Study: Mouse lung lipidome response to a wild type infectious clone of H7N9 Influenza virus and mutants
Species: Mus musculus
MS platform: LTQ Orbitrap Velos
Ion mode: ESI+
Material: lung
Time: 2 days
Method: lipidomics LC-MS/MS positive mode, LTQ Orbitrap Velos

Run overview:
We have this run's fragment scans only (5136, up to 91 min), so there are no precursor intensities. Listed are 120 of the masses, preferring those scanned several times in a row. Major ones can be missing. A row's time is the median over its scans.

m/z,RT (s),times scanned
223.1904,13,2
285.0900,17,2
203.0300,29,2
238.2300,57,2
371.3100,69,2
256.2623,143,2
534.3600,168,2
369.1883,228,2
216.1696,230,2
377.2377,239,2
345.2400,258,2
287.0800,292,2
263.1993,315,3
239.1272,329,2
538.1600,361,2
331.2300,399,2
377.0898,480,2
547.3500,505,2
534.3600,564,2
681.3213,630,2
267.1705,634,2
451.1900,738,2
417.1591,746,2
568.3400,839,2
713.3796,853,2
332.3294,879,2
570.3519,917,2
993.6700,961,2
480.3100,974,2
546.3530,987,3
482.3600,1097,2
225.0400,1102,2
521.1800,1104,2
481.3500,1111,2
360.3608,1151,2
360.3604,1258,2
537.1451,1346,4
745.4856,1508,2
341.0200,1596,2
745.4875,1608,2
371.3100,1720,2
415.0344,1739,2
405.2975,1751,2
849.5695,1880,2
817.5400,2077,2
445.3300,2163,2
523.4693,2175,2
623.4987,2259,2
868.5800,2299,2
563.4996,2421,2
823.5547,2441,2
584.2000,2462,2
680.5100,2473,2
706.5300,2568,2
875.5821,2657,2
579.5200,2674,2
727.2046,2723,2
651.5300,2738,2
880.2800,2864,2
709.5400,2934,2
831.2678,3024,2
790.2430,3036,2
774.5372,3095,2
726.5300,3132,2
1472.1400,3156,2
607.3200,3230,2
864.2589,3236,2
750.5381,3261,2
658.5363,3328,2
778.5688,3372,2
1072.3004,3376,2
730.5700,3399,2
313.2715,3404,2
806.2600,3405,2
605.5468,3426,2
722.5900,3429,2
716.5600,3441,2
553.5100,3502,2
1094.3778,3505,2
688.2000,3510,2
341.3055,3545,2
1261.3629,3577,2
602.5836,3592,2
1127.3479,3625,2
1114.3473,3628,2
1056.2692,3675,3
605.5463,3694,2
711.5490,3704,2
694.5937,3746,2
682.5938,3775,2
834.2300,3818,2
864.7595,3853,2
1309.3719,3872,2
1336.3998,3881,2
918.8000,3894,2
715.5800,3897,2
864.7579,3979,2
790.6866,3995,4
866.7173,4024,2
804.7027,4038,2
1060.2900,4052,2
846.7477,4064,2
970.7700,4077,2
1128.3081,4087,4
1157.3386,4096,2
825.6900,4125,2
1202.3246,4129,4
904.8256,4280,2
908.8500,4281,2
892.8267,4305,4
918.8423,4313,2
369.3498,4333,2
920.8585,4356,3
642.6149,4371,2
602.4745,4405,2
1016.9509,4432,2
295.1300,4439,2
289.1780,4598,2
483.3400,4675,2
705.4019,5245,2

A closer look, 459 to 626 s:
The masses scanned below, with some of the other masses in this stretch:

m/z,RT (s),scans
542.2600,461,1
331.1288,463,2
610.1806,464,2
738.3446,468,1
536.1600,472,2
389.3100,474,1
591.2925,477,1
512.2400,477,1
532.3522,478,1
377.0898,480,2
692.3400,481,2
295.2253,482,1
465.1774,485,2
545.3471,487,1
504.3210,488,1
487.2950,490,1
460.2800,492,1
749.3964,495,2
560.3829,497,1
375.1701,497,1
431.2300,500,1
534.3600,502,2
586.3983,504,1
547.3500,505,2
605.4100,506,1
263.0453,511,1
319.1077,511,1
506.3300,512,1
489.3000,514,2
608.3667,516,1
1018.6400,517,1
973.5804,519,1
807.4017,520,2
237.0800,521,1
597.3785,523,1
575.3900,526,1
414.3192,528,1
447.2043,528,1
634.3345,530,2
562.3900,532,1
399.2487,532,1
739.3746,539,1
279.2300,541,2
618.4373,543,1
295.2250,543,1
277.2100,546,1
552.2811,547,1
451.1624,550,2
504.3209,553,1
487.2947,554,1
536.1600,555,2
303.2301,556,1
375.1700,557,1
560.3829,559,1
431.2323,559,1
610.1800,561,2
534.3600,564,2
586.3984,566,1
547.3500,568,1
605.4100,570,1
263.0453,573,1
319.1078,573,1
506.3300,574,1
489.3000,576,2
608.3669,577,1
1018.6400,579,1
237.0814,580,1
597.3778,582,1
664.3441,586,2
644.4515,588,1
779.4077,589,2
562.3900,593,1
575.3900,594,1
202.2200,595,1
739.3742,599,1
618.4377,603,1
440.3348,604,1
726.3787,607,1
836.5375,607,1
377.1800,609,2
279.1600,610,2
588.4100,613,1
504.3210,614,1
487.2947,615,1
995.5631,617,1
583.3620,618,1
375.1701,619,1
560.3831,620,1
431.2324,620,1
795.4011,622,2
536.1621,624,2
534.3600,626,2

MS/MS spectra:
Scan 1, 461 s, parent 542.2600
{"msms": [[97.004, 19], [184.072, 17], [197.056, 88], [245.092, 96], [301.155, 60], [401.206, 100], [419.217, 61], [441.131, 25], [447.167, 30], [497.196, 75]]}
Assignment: Formula: undetermined. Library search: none.

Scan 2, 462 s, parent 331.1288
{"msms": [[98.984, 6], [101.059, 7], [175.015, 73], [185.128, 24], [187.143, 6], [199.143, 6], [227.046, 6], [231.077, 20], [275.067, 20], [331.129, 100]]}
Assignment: Best ion formula, uncertain: C15H24O6P+.
Assigned peaks:
  98.984 = H4O4P+
  101.059 = C5H9O2+
  175.015 = C6H8O4P+
  227.046 = C10H12O4P+
  231.077 = C10H16O4P+
  275.067 = C11H16O6P+
  331.129 = C15H24O6P+ precursor
Ranked candidates for C15H23O6P [M+H]+:
  CCCCOP(=O)(OCC1(CO)COC1)Oc1ccccc1 (in silico) 0.15
  other 0.85

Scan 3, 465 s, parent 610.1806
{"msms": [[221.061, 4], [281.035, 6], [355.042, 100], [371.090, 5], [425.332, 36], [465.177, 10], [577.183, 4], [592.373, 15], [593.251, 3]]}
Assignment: Likely siloxane background ion. This scan alone may not settle the call.

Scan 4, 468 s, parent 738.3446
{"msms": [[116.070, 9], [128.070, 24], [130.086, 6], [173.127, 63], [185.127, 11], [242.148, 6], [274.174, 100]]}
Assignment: By mass alone: 130.086 C6H12NO2+, 128.070 C6H10NO2+, 116.070 C5H10NO2+. Formula: undetermined. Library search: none.

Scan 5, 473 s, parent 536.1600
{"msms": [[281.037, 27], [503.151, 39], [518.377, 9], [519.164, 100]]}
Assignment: Likely siloxane background ion. This scan alone may not settle the call.

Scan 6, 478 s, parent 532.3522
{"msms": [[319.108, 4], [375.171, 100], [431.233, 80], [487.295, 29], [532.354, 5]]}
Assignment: Losses from the precursor: C2H7N to 487.295. Candidate ion formulas, none certain: C31H51NO4P+, score 0.25. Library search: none.

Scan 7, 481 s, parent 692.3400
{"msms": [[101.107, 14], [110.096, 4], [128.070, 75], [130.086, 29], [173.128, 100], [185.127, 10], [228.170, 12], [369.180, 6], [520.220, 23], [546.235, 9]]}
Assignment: By mass alone: 173.128 C8H17N2O2+, 130.086 C6H12NO2+, 128.070 C6H10NO2+, 101.107 C5H13N2+. Formula: undetermined. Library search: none.

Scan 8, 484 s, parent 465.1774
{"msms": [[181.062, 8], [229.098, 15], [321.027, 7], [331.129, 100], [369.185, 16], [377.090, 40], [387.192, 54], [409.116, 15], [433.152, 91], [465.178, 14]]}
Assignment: Losses from the precursor: CH4O to 433.152, C4H8 to 409.116. Formula: undetermined. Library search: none.

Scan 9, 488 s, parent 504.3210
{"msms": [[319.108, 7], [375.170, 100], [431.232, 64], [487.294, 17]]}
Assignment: Best ion formula, uncertain: C29H47NO4P+.
Assigned peaks:
  319.108 = C17H20O4P+
  375.170 = C21H28O4P+
  431.232 = C25H36O4P+
  487.294 = C29H44O4P+
Ranked candidates for C29H43O4P [M+NH4]+:
  CC(C)(C)c1cc2c(c(C(C)(C)C)c1)OP(=O)(O)Oc1c(cc(C(C)(C)C)cc1C(C)(C)C)C2 0.29
  other 0.71

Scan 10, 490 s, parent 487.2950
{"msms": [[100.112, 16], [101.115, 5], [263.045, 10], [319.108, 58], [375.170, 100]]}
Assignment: C29H44O4P+; most likely C29H43O4P as [M+H]+. No structure assigned.
Assigned peaks:
  263.045 = C13H12O4P+
  319.108 = C17H20O4P+
  375.170 = C21H28O4P+
Ranked candidates for C29H43O4P [M+H]+:
  CC(C)(C)c1cc2c(c(C(C)(C)C)c1)OP(=O)(O)Oc1c(cc(C(C)(C)C)cc1C(C)(C)C)C2 0.31
  other 0.69

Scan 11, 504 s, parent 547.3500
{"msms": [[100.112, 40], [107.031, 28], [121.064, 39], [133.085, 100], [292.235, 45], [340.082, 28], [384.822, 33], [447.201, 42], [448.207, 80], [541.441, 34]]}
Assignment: By mass alone: 121.064 C8H9O+, 100.112 C6H14N+. Formula: undetermined. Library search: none.

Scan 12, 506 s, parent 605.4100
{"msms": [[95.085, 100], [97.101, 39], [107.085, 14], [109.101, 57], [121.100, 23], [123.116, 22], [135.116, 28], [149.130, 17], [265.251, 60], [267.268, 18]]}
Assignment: By mass alone: 135.116 C10H15+, 123.116 C9H15+, 121.100 C9H13+, 109.101 C8H13+, 107.085 C8H11+, 97.101 C7H13+, 95.085 C7H11+. Candidate ion formulas, none certain: C32H58N2NaO7+, score 0.13. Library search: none.

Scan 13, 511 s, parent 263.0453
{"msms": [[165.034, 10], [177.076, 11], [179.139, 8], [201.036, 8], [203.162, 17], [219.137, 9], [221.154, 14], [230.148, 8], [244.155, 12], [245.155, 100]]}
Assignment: Best ion formula, uncertain: C13H12O4P+. This scan alone may not settle the call. Some main peaks are unassigned, so the spectrum may be mixed.

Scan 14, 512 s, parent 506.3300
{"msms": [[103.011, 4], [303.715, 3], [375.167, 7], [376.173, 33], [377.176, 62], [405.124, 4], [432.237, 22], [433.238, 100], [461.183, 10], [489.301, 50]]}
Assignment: Formula: undetermined. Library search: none.

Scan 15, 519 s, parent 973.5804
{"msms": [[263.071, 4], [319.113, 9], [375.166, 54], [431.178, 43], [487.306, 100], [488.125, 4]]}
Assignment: Tentatively CC(C)(C)c1cc2c(c(C(C)(C)C)c1)OP(=O)(O)Oc1c(cc(C(C)(C)C)cc1C(C)(C)C)C2 (C29H43O4P, [2M+H]+). This ion alone may not settle the call.
Assigned peaks:
  431.178 = C34H23+
  487.306 = C26H49O4P2+

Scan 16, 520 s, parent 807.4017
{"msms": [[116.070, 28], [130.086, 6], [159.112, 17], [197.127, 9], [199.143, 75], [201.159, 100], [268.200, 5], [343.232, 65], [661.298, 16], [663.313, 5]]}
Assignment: By mass alone: 159.112 C7H15N2O2+, 130.086 C6H12NO2+, 116.070 C5H10NO2+. Formula: undetermined. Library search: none.

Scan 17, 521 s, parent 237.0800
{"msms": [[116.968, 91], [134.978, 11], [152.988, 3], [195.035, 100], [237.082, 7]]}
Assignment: Likely inorganic or metal-containing ion.

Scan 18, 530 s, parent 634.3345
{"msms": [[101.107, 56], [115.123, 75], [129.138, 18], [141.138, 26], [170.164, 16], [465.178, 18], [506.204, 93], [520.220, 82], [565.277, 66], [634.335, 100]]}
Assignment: By mass alone: 170.164 C9H20N3+, 141.138 C8H17N2+, 129.138 C7H17N2+, 115.123 C6H15N2+, 101.107 C5H13N2+. Candidate ion formulas, none certain: C38H44N5O4+, score 0.21. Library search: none.

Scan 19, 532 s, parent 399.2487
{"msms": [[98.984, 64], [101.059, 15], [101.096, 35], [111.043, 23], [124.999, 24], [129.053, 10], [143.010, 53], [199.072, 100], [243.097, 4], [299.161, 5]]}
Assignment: Likely Tri(butoxyethyl)phosphate, CCCCOCCOP(=O)(OCCOCCCC)OCCOCCCC or a close isomer (C18H39O7P, [M+H]+). Class: Organic phosphoric acids and derivatives.
Assigned peaks:
  98.984 = H4O4P+
  101.059 = C5H9O2+
  101.096 = C6H13O+
  111.043 = C6H7O2+
  124.999 = C2H6O4P+
  129.053 = C6H9O3+
  143.010 = C2H8O5P+
  199.072 = C6H16O5P+
  299.161 = C12H28O6P+
Ranked candidates for C18H39O7P [M+H]+:
  Tri(butoxyethyl)phosphate, CCCCOCCOP(=O)(OCCOCCCC)OCCOCCCC 0.44
  other 0.56

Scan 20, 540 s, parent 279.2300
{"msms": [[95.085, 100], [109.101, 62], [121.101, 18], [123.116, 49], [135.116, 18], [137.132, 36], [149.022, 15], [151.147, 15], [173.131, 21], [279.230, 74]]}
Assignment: Tentatively the lipid FA 18:3 (C18H30O2, [M+H]+).
Assigned peaks:
  95.085 = C7H11+
  109.101 = C8H13+
  121.101 = C9H13+
  123.116 = C9H15+
  135.116 = C10H15+
  137.132 = C10H17+
  151.147 = C11H19+
  279.230 = C18H31O2+ precursor

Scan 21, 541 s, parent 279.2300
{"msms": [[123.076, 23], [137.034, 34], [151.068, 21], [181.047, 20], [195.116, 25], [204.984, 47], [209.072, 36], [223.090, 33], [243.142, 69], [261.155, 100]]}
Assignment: Best ion formula, uncertain: C18H31O2+. Some main peaks are unassigned, so the spectrum may be mixed.

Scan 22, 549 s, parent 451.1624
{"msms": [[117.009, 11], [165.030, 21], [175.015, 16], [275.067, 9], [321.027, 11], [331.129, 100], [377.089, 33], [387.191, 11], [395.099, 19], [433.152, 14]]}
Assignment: Losses from the precursor: H2O to 433.152. Candidate ion formulas, none certain: C19H33O8P2+, score 0.42. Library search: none.

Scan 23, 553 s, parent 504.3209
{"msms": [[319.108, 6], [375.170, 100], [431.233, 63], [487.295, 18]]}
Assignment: Best ion formula, uncertain: C29H47NO4P+.
Assigned peaks:
  319.108 = C17H20O4P+
  375.170 = C21H28O4P+
  431.233 = C25H36O4P+
  487.295 = C29H44O4P+
Ranked candidates for C29H43O4P [M+NH4]+:
  CC(C)(C)c1cc2c(c(C(C)(C)C)c1)OP(=O)(O)Oc1c(cc(C(C)(C)C)cc1C(C)(C)C)C2 0.39
  other 0.61

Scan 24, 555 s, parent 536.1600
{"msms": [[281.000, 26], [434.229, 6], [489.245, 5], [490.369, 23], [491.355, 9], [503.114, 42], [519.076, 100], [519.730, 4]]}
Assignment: Likely siloxane background ion. This scan alone may not settle the call.

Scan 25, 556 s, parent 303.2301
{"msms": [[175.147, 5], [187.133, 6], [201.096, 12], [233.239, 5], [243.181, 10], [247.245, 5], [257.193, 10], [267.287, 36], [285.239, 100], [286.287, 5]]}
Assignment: Best ion formula, uncertain: C20H31O2+. This scan alone may not settle the call. Some main peaks are unassigned, so the spectrum may be mixed.

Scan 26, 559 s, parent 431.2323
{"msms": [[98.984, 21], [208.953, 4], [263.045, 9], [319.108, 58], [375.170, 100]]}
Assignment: Losses from the precursor: C4H8 to 375.170. Candidate ion formulas, none certain: C25H36O4P+, score 0.26. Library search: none.

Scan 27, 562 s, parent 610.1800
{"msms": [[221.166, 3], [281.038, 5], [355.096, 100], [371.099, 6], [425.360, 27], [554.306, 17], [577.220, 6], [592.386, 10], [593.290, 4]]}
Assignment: Likely siloxane background ion. This scan alone may not settle the call.

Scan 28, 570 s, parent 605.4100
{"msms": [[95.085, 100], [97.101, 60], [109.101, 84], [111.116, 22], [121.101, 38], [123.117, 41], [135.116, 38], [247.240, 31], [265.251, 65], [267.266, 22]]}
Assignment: By mass alone: 135.116 C10H15+, 123.117 C9H15+, 121.101 C9H13+, 111.116 C8H15+, 109.101 C8H13+, 97.101 C7H13+, 95.085 C7H11+. Formula: undetermined. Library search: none.

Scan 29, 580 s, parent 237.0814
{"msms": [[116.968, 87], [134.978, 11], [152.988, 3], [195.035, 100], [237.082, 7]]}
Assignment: Likely inorganic or metal-containing ion.

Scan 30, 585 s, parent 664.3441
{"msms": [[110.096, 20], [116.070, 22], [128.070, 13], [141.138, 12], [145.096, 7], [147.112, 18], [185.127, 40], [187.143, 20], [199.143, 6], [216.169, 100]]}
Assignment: By mass alone: 147.112 C6H15N2O2+, 145.096 C6H13N2O2+, 141.138 C8H17N2+, 128.070 C6H10NO2+, 116.070 C5H10NO2+, 110.096 C7H12N+. Formula: undetermined. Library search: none.

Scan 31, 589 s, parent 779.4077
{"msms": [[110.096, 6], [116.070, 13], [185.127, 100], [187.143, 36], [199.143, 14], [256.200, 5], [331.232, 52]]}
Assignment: By mass alone: 116.070 C5H10NO2+, 110.096 C7H12N+. Formula: undetermined. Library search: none.

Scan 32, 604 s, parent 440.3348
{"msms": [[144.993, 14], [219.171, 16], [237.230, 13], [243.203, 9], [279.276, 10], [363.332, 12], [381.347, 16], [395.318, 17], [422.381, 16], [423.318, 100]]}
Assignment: Best ion formula, uncertain: C25H46NO5+. This scan alone may not settle the call. Some main peaks are unassigned, so the spectrum may be mixed.

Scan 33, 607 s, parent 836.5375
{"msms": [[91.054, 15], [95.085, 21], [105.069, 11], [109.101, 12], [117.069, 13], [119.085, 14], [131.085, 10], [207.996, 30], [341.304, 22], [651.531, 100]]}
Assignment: Fragments are those of a phosphatidylserine. Mass fits PS 40:6, C46H78NO10P, as [M+H]+. Only the total of carbons and double bonds is known.
Assigned peaks:
  91.054 = C7H7+
  95.085 = C7H11+
  105.069 = C8H9+
  109.101 = C8H13+
  117.069 = C9H9+
  119.085 = C9H11+
  131.085 = C10H11+
  341.304 = C21H41O3+

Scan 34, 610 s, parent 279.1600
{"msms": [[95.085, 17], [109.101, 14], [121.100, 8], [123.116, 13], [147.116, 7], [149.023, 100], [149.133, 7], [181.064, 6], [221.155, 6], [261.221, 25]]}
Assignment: By mass alone: 147.116 C11H15+, 123.116 C9H15+, 121.100 C9H13+, 109.101 C8H13+, 95.085 C7H11+. Candidate ion formulas, none certain: C13H27O4S+, score 0.26. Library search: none.

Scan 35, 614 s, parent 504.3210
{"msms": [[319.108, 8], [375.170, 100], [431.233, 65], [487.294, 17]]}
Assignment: Best ion formula, uncertain: C29H47NO4P+.
Assigned peaks:
  319.108 = C17H20O4P+
  375.170 = C21H28O4P+
  431.233 = C25H36O4P+
  487.294 = C29H44O4P+
Ranked candidates for C29H43O4P [M+NH4]+:
  CC(C)(C)c1cc2c(c(C(C)(C)C)c1)OP(=O)(O)Oc1c(cc(C(C)(C)C)cc1C(C)(C)C)C2 0.39
  other 0.61

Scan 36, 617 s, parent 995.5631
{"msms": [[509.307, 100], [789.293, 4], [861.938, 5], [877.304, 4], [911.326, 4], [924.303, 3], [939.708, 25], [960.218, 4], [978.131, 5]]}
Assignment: C58H86NaO8P2+; most likely C29H43O4P as [2M+Na]+. No structure assigned. This ion alone may not settle the call.

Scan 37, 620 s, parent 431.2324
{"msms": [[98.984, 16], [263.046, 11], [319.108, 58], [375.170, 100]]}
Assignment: Losses from the precursor: C4H8 to 375.170. Candidate ion formulas, none certain: C25H36O4P+, score 0.15. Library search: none.

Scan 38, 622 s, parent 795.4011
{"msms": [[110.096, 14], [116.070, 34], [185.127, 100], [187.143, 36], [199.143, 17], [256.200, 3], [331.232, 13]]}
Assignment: By mass alone: 116.070 C5H10NO2+, 110.096 C7H12N+. Formula: undetermined. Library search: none.

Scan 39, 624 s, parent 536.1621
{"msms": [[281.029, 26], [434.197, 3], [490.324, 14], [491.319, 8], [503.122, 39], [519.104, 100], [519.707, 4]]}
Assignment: Likely siloxane background ion. This scan alone may not settle the call.

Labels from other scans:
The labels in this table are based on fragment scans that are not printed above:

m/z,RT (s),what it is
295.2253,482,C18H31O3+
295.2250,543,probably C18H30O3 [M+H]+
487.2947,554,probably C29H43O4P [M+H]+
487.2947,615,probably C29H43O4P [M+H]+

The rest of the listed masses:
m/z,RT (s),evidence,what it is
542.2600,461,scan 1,unknown
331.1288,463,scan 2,tentatively C15H24O6P+
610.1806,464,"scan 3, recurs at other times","probably a siloxane background ion (perhaps background, or a peak's tail)"
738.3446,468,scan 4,unknown
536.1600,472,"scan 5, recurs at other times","probably a siloxane background ion (perhaps background, or a peak's tail)"
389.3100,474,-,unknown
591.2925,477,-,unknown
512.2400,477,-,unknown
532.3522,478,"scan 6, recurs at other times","unknown (perhaps background, or a peak's tail)"
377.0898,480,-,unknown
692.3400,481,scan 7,unknown
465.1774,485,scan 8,unknown
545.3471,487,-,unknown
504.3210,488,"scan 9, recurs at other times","tentatively C29H47NO4P+ (perhaps background, or a peak's tail)"
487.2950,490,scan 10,probably C29H43O4P [M+H]+
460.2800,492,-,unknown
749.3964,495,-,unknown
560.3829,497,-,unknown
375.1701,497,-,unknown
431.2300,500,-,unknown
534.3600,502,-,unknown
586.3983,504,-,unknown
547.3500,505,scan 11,unknown
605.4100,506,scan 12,unknown
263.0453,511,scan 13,tentatively C13H12O4P+ (the spectrum may be mixed)
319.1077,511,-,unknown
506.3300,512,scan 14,unknown
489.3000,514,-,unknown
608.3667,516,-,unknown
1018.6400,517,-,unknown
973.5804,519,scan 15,"tentatively CC(C)(C)c1cc2c(c(C(C)(C)C)c1)OP(=O)(O)Oc1c(cc(C(C)(C)C)cc1C(C)(C)C)C2, C29H43O4P [2M+H]+, usually a lab contaminant"
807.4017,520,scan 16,unknown
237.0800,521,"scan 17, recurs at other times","probably an inorganic or metal-containing ion (perhaps background, or a peak's tail)"
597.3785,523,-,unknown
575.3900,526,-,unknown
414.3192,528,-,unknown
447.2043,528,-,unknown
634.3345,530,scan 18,unknown
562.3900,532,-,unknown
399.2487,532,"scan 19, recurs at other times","likely Tri(butoxyethyl)phosphate or an isomer, C18H39O7P [M+H]+, usually a lab contaminant (perhaps background, or a peak's tail)"
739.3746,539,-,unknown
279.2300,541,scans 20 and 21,"tentatively FA 18:3, C18H30O2 [M+H]+"
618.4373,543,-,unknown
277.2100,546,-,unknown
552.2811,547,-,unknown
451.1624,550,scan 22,unknown
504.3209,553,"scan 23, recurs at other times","tentatively C29H47NO4P+ (perhaps background, or a peak's tail)"
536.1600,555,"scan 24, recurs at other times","probably a siloxane background ion (perhaps background, or a peak's tail)"
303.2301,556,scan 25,tentatively C20H31O2+ (the spectrum may be mixed)
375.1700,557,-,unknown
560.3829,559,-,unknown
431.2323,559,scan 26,unknown
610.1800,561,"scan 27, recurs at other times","probably a siloxane background ion (perhaps background, or a peak's tail)"
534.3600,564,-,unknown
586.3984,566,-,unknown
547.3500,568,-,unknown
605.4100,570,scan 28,unknown
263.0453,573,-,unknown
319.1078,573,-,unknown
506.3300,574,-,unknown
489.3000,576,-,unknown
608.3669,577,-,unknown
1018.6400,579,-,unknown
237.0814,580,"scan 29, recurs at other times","probably an inorganic or metal-containing ion (perhaps background, or a peak's tail)"
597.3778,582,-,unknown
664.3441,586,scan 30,unknown
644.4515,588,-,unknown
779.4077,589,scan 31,unknown
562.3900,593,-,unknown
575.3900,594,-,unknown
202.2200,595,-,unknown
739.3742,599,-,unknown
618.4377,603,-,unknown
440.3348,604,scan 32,tentatively C25H46NO5+ (the spectrum may be mixed)
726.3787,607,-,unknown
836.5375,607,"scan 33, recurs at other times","PS 40:6, C46H78NO10P [M+H]+ (perhaps background, or a peak's tail)"
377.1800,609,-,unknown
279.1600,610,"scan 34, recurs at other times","unknown (perhaps background, or a peak's tail)"
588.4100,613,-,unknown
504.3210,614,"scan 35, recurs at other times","tentatively C29H47NO4P+ (perhaps background, or a peak's tail)"
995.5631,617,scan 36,probably C29H43O4P [2M+Na]+
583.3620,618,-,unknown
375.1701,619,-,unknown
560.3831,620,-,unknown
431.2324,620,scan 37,unknown
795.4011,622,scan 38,unknown
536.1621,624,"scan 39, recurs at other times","probably a siloxane background ion (perhaps background, or a peak's tail)"
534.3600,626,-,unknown